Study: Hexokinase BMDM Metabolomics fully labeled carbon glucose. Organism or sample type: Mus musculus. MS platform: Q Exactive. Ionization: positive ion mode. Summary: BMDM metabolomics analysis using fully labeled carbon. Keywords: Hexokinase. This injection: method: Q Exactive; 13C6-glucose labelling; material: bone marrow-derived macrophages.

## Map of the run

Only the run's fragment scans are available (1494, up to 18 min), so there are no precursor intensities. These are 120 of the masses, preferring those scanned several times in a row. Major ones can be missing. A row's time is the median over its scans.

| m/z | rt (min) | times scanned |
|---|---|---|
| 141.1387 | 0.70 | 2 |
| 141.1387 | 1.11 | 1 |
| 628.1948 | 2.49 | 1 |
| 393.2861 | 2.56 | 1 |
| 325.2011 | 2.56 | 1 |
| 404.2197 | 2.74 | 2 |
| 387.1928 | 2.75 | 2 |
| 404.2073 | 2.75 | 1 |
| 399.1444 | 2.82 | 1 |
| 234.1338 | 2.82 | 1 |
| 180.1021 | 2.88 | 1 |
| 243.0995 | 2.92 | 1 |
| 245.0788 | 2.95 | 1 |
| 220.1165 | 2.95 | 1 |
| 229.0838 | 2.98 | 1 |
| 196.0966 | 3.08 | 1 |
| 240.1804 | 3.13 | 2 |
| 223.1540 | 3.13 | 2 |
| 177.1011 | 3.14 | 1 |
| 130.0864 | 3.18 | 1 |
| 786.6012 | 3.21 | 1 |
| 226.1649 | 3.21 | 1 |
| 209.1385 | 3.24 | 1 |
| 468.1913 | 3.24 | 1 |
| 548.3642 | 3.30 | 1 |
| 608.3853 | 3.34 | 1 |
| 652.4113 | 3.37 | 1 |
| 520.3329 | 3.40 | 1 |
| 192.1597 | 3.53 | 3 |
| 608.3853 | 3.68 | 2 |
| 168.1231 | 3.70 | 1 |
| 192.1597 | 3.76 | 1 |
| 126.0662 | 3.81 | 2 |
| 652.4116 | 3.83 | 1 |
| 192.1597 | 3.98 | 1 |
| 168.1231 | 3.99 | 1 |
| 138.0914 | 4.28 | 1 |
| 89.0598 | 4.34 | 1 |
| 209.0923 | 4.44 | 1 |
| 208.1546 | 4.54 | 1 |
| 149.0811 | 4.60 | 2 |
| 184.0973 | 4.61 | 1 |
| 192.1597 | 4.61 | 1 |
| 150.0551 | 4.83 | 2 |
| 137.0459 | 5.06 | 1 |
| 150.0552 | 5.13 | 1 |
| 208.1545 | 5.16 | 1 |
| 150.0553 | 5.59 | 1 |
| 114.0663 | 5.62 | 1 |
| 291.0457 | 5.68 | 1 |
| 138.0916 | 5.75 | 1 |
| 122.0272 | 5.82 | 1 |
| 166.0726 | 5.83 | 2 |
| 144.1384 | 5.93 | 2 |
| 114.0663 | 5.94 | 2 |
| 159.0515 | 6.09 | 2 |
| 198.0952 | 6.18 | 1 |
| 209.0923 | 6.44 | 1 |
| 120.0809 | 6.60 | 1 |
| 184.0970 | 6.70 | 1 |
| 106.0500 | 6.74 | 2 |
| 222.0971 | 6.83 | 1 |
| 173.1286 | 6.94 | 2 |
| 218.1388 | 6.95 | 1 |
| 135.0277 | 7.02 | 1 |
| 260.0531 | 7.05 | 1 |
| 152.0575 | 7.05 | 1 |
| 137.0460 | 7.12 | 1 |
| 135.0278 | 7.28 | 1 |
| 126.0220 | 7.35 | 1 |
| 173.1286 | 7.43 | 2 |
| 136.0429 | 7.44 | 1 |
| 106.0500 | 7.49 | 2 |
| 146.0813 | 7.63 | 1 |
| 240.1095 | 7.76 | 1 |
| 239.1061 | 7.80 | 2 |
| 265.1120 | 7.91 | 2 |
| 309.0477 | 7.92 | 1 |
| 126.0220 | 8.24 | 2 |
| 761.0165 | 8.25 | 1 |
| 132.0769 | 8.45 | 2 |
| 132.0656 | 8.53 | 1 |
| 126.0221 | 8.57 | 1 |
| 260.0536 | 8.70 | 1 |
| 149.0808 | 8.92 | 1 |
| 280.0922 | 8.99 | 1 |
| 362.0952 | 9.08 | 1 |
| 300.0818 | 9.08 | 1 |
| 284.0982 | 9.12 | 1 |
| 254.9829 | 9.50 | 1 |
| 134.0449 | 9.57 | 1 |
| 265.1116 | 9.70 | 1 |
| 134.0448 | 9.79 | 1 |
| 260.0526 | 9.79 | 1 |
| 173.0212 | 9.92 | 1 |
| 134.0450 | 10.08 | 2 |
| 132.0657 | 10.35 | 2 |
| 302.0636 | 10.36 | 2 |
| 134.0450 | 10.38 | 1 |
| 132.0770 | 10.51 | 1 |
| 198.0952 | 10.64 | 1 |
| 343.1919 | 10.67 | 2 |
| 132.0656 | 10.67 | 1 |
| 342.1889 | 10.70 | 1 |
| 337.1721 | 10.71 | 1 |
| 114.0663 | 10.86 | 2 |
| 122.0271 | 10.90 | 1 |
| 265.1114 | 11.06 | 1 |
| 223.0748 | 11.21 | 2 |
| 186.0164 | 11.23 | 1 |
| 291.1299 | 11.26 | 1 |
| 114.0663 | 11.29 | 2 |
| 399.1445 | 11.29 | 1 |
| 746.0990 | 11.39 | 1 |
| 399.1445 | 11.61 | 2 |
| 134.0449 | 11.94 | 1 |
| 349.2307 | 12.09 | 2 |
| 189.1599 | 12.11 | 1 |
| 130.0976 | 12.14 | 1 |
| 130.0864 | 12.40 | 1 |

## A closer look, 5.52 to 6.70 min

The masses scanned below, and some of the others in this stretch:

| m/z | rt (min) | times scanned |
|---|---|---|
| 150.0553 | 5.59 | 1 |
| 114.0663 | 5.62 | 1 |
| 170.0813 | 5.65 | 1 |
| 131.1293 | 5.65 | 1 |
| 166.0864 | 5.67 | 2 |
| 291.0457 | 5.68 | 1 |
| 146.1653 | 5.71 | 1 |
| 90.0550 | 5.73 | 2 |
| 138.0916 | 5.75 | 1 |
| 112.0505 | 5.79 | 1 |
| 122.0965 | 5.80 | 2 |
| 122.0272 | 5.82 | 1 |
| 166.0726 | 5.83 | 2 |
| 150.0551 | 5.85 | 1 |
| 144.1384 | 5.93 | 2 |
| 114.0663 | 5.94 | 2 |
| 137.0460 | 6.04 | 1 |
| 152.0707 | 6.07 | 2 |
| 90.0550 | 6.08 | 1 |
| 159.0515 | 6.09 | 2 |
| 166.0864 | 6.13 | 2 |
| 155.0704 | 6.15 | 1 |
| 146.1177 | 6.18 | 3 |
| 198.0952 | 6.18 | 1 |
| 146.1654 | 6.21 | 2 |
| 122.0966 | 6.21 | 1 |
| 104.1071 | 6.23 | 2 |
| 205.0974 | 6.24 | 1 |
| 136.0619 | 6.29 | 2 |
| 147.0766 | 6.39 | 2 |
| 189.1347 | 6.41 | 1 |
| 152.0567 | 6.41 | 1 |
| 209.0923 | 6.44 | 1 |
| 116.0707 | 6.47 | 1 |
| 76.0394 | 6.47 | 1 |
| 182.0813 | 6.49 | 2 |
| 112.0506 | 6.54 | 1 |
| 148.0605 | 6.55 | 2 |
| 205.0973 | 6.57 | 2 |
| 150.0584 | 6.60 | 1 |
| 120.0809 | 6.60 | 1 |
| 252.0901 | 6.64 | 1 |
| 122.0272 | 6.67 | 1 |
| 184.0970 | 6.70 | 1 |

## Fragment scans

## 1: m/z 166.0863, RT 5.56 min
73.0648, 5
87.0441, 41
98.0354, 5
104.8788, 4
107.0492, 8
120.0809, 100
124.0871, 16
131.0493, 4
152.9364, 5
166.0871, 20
Tentatively Phenylalanine, NC(Cc1ccccc1)C(=O)O or a related isomer (C9H11NO2, [M+H]+).
Possible structures for C9H11NO2 [M+H]+ (probability):
- Phenylalanine, NC(Cc1ccccc1)C(=O)O: 0.45
- not listed: 0.55
Annotated peaks:
- 73.0648 C4H9O+
- 87.0441 C4H7O2+
- 107.0492 C7H7O+
- 120.0809 C8H10N+
- 131.0493 C9H7O+
- 166.0871 C9H12NO2+ precursor

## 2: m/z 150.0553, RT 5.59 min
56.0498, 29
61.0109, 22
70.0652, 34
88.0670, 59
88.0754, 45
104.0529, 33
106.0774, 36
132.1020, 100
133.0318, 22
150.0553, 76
Ion formula probably C8H8NO2+.

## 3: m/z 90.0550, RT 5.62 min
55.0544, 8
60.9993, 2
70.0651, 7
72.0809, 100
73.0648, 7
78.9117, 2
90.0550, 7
Composition C3H8NO2+; not identified further. Some main peaks are unassigned, so the spectrum may be mixed.

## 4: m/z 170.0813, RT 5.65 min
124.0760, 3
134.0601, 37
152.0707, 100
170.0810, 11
Likely pyridoxine, Cc1ncc(CO)c(CO)c1O or a close isomer (C8H11NO3, [M+H]+). Class: Pyridines and derivatives.
Possible structures for C8H11NO3 [M+H]+ (probability):
- pyridoxine, Cc1ncc(CO)c(CO)c1O: 0.45
- not listed: 0.55
Annotated peaks:
- 134.0601 C8H8NO+
- 152.0707 C8H10NO2+
- 170.0810 C8H12NO3+ precursor

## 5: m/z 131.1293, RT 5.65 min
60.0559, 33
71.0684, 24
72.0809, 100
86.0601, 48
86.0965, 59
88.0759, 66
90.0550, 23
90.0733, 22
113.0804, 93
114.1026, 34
[M+H]+ of C5H14N4, probably Agmatine, N=C(N)NCCCCN.

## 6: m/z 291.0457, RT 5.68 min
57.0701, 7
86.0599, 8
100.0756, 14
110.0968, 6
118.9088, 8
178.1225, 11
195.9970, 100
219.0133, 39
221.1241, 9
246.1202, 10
Small ions: 86.0599 C4H8NO+, 57.0701 C4H9+.

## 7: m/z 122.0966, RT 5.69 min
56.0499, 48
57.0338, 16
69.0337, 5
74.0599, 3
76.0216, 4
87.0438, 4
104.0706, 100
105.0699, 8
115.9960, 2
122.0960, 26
Composition C8H12N+; not identified further.

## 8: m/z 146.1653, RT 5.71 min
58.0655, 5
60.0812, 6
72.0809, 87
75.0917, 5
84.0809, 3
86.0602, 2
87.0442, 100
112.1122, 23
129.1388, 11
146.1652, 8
Composition C7H20N3+; not identified further. Some main peaks are unassigned, so the spectrum may be mixed.

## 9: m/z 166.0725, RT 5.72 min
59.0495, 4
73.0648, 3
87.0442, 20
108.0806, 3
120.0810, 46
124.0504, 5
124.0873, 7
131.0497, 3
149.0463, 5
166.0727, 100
Ion formula probably C6H8N5O+.

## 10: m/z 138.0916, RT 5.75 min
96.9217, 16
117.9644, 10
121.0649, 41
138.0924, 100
Composition C8H12NO+; not identified further.
Annotated peaks:
- 121.0649 C8H9O+
- 138.0924 C8H12NO+ precursor

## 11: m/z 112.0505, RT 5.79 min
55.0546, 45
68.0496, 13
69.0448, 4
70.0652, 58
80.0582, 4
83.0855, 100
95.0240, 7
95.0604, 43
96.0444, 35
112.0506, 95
Ion C4H6N3O+, likely [M+H]+ of C4H5N3O; structure open.

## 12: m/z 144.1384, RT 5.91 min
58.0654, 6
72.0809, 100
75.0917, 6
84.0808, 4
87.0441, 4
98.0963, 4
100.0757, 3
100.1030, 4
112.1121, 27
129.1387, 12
Composition C8H18NO+; not identified further.
Annotated peaks:
- 58.0654 C3H8N+
- 72.0809 C4H10N+
- 84.0808 C5H10N+
- 98.0963 C6H12N+
- 112.1121 C7H14N+

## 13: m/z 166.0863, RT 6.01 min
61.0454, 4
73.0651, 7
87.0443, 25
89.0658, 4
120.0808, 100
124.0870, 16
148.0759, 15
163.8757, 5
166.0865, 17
Ion C9H12NO2+, likely [M+H]+ of C9H11NO2; structure open.
Possible structures for C9H11NO2 [M+H]+ (probability):
- Atrolactamide, CC(O)(C(N)=O)c1ccccc1: 0.30
- not listed: 0.70
Annotated peaks:
- 73.0651 C4H9O+
- 87.0443 C4H7O2+
- 120.0808 C8H10N+
- 148.0759 C9H10NO+
- 166.0865 C9H12NO2+ precursor

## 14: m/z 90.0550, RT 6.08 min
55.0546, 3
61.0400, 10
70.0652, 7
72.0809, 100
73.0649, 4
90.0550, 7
Composition C3H8NO2+; not identified further. Some main peaks are unassigned, so the spectrum may be mixed.

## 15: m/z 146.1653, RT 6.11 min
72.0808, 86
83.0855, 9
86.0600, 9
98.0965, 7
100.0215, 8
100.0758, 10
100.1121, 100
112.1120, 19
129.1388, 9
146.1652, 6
[M+H]+ of C7H19N3; best candidate, uncertain: spermidine, NCCCCNCCCN.
Possible structures for C7H19N3 [M+H]+ (probability):
- spermidine, NCCCCNCCCN: 0.59
- not listed: 0.41
Annotated peaks:
- 72.0808 C4H10N+
- 100.1121 C6H14N+
- 129.1388 C7H17N2+
- 146.1652 C7H20N3+ precursor

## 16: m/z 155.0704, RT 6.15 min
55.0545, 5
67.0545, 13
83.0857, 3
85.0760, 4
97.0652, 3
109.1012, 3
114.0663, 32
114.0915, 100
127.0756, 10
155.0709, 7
Ion formula probably C8H11O3+. This spectrum alone may not be enough to confirm it. Some main peaks are unassigned, so the spectrum may be mixed.

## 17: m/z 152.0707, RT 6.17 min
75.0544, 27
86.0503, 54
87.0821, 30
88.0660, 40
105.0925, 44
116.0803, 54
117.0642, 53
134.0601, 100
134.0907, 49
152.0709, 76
Ion C8H10NO2+, likely [M+H]+ of C8H9NO2; structure open. Some main peaks are unassigned, so the spectrum may be mixed.

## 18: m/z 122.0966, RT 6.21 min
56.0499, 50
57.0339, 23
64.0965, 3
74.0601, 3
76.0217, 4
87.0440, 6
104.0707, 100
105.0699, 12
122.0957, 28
Composition C8H12N+; not identified further.

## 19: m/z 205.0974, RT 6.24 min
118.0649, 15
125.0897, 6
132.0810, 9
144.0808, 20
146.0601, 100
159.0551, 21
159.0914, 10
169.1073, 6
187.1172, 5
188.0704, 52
[M+H]+, C11H12N2O2, [nH]1cc(CC(N)C(=O)O)c2ccccc12, Tryptophan [level 2] Alternative with the same formula: O=C(O)CNCc1c[nH]c2ccccc12.
Annotated peaks:
- 118.0649 C8H8N+
- 132.0810 C9H10N+
- 144.0808 C10H10N+
- 146.0601 C9H8NO+
- 159.0914 C10H11N2+
- 188.0704 C11H10NO2+

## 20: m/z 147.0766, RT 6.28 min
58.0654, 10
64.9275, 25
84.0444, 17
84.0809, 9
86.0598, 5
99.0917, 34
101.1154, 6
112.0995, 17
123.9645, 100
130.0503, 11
Ion C5H11N2O3+, likely [M+H]+ of C5H10N2O3; structure open.

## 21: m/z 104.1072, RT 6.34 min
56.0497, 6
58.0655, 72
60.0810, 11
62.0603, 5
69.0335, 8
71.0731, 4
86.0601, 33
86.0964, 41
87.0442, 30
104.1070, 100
Composition C5H14NO+; not identified further. Class: Organonitrogen compounds.
Annotated peaks:
- 56.0497 C3H6N+
- 58.0655 C3H8N+
- 60.0810 C3H10N+
- 62.0603 C2H8NO+
- 86.0964 C5H12N+
- 104.1070 C5H14NO+ precursor

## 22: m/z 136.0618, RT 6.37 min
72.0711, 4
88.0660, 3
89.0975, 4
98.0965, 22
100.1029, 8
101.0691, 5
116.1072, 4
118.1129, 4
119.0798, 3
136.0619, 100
Composition C5H6N5+; not identified further. May be an in-source fragment.

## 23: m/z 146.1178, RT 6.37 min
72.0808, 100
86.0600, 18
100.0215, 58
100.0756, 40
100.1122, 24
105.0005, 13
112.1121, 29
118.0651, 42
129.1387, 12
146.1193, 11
Composition C7H16NO2+; not identified further.
Annotated peaks:
- 72.0808 C4H10N+
- 86.0600 C4H8NO+
- 100.0756 C5H10NO+
- 100.1122 C6H14N+
- 146.1193 C7H16NO2+ precursor

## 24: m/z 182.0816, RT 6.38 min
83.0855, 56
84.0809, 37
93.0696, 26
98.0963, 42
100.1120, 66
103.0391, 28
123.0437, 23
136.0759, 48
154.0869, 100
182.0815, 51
Composition C9H12NO3+; not identified further.
Possible structures for C9H11NO3 [M+H]+ (probability):
- Tyrosine, NC(Cc1ccc(O)cc1)C(=O)O: 0.12
- CC12C(=O)N=C(O)C1C1CCC2O1: 0.05
- not listed: 0.83
Annotated peaks:
- 83.0855 C6H11+
- 84.0809 C5H10N+
- 93.0696 C7H9+
- 98.0963 C6H12N+
- 103.0391 C4H7O3+
- 123.0437 C7H7O2+
- 136.0759 C8H10NO+
- 154.0869 C8H12NO2+
- 182.0815 C9H12NO3+ precursor

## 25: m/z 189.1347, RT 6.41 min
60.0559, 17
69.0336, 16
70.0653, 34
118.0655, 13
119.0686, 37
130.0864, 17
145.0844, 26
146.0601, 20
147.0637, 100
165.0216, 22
Ion formula probably C7H17N4O2+.

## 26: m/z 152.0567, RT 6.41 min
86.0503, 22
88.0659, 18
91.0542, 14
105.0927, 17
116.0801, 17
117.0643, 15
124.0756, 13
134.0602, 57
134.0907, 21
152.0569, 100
Composition C5H6N5O+; not identified further. A better scan would help confirm this. Some main peaks are unassigned, so the spectrum may be mixed.

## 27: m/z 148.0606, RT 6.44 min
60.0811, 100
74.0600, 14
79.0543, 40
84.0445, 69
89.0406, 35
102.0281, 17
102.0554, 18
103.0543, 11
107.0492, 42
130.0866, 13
Ion C5H10NO4+, likely [M+H]+ of C5H9NO4; structure open.
Possible structures for C5H9NO4 [M+H]+ (probability):
- glutamic acid, NC(CCC(=O)O)C(=O)O: 0.34
- not listed: 0.66
Annotated peaks:
- 60.0811 C3H10N+
- 74.0600 C3H8NO+
- 84.0445 C4H6NO+
- 102.0554 C4H8NO2+

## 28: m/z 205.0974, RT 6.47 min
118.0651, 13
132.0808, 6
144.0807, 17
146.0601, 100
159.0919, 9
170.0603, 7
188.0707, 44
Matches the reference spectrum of Tryptophan. Formula C11H12N2O2, ion [M+H]+, structure NC(Cc1c[nH]c2ccccc12)C(=O)O. Belongs to Organoheterocyclic compounds > Indoles and derivatives.
Annotated peaks:
- 118.0651 C8H8N+ (piece *c1c[nH]c2ccccc12)
- 132.0808 C9H10N+ (piece *Cc1c[nH]c2ccccc12)
- 144.0807 C10H10N+
- 146.0601 C9H8NO+
- 159.0919 C10H11N2+ tryptophan immonium
- 170.0603 C11H8NO+
- 188.0707 C11H10NO2+

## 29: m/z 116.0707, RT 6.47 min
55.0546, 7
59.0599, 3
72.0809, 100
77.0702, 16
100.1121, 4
Composition C5H10NO2+; not identified further.
Annotated peaks:
- 55.0546 C4H7+
- 72.0809 C4H10N+

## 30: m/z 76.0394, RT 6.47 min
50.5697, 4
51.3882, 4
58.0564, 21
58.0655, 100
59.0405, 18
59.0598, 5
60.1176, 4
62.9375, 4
Ion formula probably C2H6NO2+. Some main peaks are unassigned, so the spectrum may be mixed.

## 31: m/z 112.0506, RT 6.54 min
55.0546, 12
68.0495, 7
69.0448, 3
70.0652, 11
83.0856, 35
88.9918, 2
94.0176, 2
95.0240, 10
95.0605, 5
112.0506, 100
Ion C4H6N3O+, likely [M+H]+ of C4H5N3O; structure open.

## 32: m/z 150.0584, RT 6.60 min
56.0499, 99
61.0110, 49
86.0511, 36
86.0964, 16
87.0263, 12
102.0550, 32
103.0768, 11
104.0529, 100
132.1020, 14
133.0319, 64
Tentative: Methionine (C5H11NO2S, [M+H]+), CSCCC(N)C(=O)O, or a close isomer.
Annotated peaks:
- 56.0499 C3H6N+
- 61.0110 C2H5S+
- 87.0263 C4H7S+
- 102.0550 C4H8NO2+
- 104.0529 C4H10NS+
- 133.0319 C5H9O2S+

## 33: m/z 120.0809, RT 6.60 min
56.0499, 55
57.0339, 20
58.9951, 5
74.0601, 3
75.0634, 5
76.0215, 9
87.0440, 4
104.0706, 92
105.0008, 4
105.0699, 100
Composition C8H10N+; not identified further. May be an in-source fragment.

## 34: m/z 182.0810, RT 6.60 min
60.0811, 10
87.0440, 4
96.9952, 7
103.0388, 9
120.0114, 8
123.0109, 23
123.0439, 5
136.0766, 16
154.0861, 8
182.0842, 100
Losses from the precursor: CO to 154.0861, CH2O2 to 136.0766. Small ions: 154.0861 C8H12NO2+, 123.0439 C7H7O2+, 103.0388 C4H7O3+, 87.0440 C4H7O2+, 60.0811 C3H10N+.

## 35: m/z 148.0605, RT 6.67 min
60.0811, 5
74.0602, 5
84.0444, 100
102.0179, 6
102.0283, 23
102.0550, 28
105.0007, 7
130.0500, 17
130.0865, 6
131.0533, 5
[M+H]+ of C5H9NO4, probably glutamic acid, NC(CCC(=O)O)C(=O)O.
Possible structures for C5H9NO4 [M+H]+ (probability):
- glutamic acid, NC(CCC(=O)O)C(=O)O: 0.88
- not listed: 0.12
Annotated peaks:
- 60.0811 C3H10N+
- 74.0602 C3H8NO+
- 84.0444 C4H6NO+
- 102.0179 C3H4NO3+
- 102.0550 C4H8NO2+
- 130.0500 C5H8NO3+

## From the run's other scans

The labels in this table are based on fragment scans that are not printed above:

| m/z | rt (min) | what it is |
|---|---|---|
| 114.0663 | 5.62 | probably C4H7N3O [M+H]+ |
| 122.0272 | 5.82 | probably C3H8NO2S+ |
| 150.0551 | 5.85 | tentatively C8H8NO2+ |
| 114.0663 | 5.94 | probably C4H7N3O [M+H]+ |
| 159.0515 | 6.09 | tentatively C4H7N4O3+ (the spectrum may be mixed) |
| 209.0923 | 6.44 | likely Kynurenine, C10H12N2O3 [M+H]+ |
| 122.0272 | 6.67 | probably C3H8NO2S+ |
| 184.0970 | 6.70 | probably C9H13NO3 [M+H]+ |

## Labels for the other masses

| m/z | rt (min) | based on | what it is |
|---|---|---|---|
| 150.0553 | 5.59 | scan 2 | tentatively C8H8NO2+ |
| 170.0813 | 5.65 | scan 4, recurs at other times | likely pyridoxine or an isomer, C8H11NO3 [M+H]+ (perhaps background, or a peak's tail) |
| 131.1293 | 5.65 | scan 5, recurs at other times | likely Agmatine, C5H14N4 [M+H]+ (perhaps background, or a peak's tail) |
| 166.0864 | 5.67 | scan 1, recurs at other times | tentatively Phenylalanine or an isomer, C9H11NO2 [M+H]+ (perhaps background, or a peak's tail) |
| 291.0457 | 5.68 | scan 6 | not assigned |
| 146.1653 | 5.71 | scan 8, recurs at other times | probably C7H20N3+ (the spectrum may be mixed) (perhaps background, or a peak's tail) |
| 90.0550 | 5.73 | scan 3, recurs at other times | probably C3H8NO2+ (the spectrum may be mixed) (perhaps background, or a peak's tail) |
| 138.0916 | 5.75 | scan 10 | C8H12NO+ |
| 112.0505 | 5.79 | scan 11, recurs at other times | probably C4H5N3O [M+H]+ (perhaps background, or a peak's tail) |
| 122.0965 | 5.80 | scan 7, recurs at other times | probably C8H12N+ (perhaps background, or a peak's tail) |
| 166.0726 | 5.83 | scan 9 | tentatively C6H8N5O+ |
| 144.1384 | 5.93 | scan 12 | C8H18NO+ |
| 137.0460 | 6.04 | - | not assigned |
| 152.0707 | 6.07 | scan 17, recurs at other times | probably C8H9NO2 [M+H]+ (the spectrum may be mixed) (perhaps background, or a peak's tail) |
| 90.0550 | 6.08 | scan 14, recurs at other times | probably C3H8NO2+ (the spectrum may be mixed) (perhaps background, or a peak's tail) |
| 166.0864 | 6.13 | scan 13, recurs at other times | probably C9H11NO2 [M+H]+ (perhaps background, or a peak's tail) |
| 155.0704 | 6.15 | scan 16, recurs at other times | tentatively C8H11O3+ (the spectrum may be mixed) (perhaps background, or a peak's tail) |
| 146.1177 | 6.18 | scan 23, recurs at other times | C7H16NO2+ (perhaps background, or a peak's tail) |
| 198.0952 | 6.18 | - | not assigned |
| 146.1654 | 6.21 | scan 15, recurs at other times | tentatively spermidine, C7H19N3 [M+H]+ (perhaps background, or a peak's tail) |
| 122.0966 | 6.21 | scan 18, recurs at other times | probably C8H12N+ (perhaps background, or a peak's tail) |
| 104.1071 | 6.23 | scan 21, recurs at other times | C5H14NO+ (perhaps background, or a peak's tail) |
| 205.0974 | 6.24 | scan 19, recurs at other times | putatively Tryptophan or an isomer, C11H12N2O2 [M+H]+ (perhaps background, or a peak's tail) |
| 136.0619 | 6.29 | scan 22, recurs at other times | probably C5H6N5+ (perhaps background, or a peak's tail) |
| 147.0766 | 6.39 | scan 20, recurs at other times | probably C5H10N2O3 [M+H]+ (perhaps background, or a peak's tail) |
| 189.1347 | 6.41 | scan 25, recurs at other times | tentatively C7H17N4O2+ (perhaps background, or a peak's tail) |
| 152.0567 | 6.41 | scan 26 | probably C5H6N5O+ (the spectrum may be mixed) |
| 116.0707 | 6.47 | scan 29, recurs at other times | C5H10NO2+ (perhaps background, or a peak's tail) |
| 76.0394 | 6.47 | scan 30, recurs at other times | tentatively C2H6NO2+ (the spectrum may be mixed) (perhaps background, or a peak's tail) |
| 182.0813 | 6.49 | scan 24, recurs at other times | C9H12NO3+ (perhaps background, or a peak's tail) |
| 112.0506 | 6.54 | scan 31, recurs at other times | probably C4H5N3O [M+H]+ (perhaps background, or a peak's tail) |
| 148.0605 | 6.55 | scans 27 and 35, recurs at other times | likely glutamic acid, C5H9NO4 [M+H]+ (perhaps background, or a peak's tail) |
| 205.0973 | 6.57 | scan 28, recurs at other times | putatively Tryptophan, C11H12N2O2 [M+H]+ (perhaps background, or a peak's tail) |
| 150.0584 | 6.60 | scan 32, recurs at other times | tentatively Methionine or an isomer, C5H11NO2S [M+H]+ (perhaps background, or a peak's tail) |
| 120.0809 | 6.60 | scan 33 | probably C8H10N+ |
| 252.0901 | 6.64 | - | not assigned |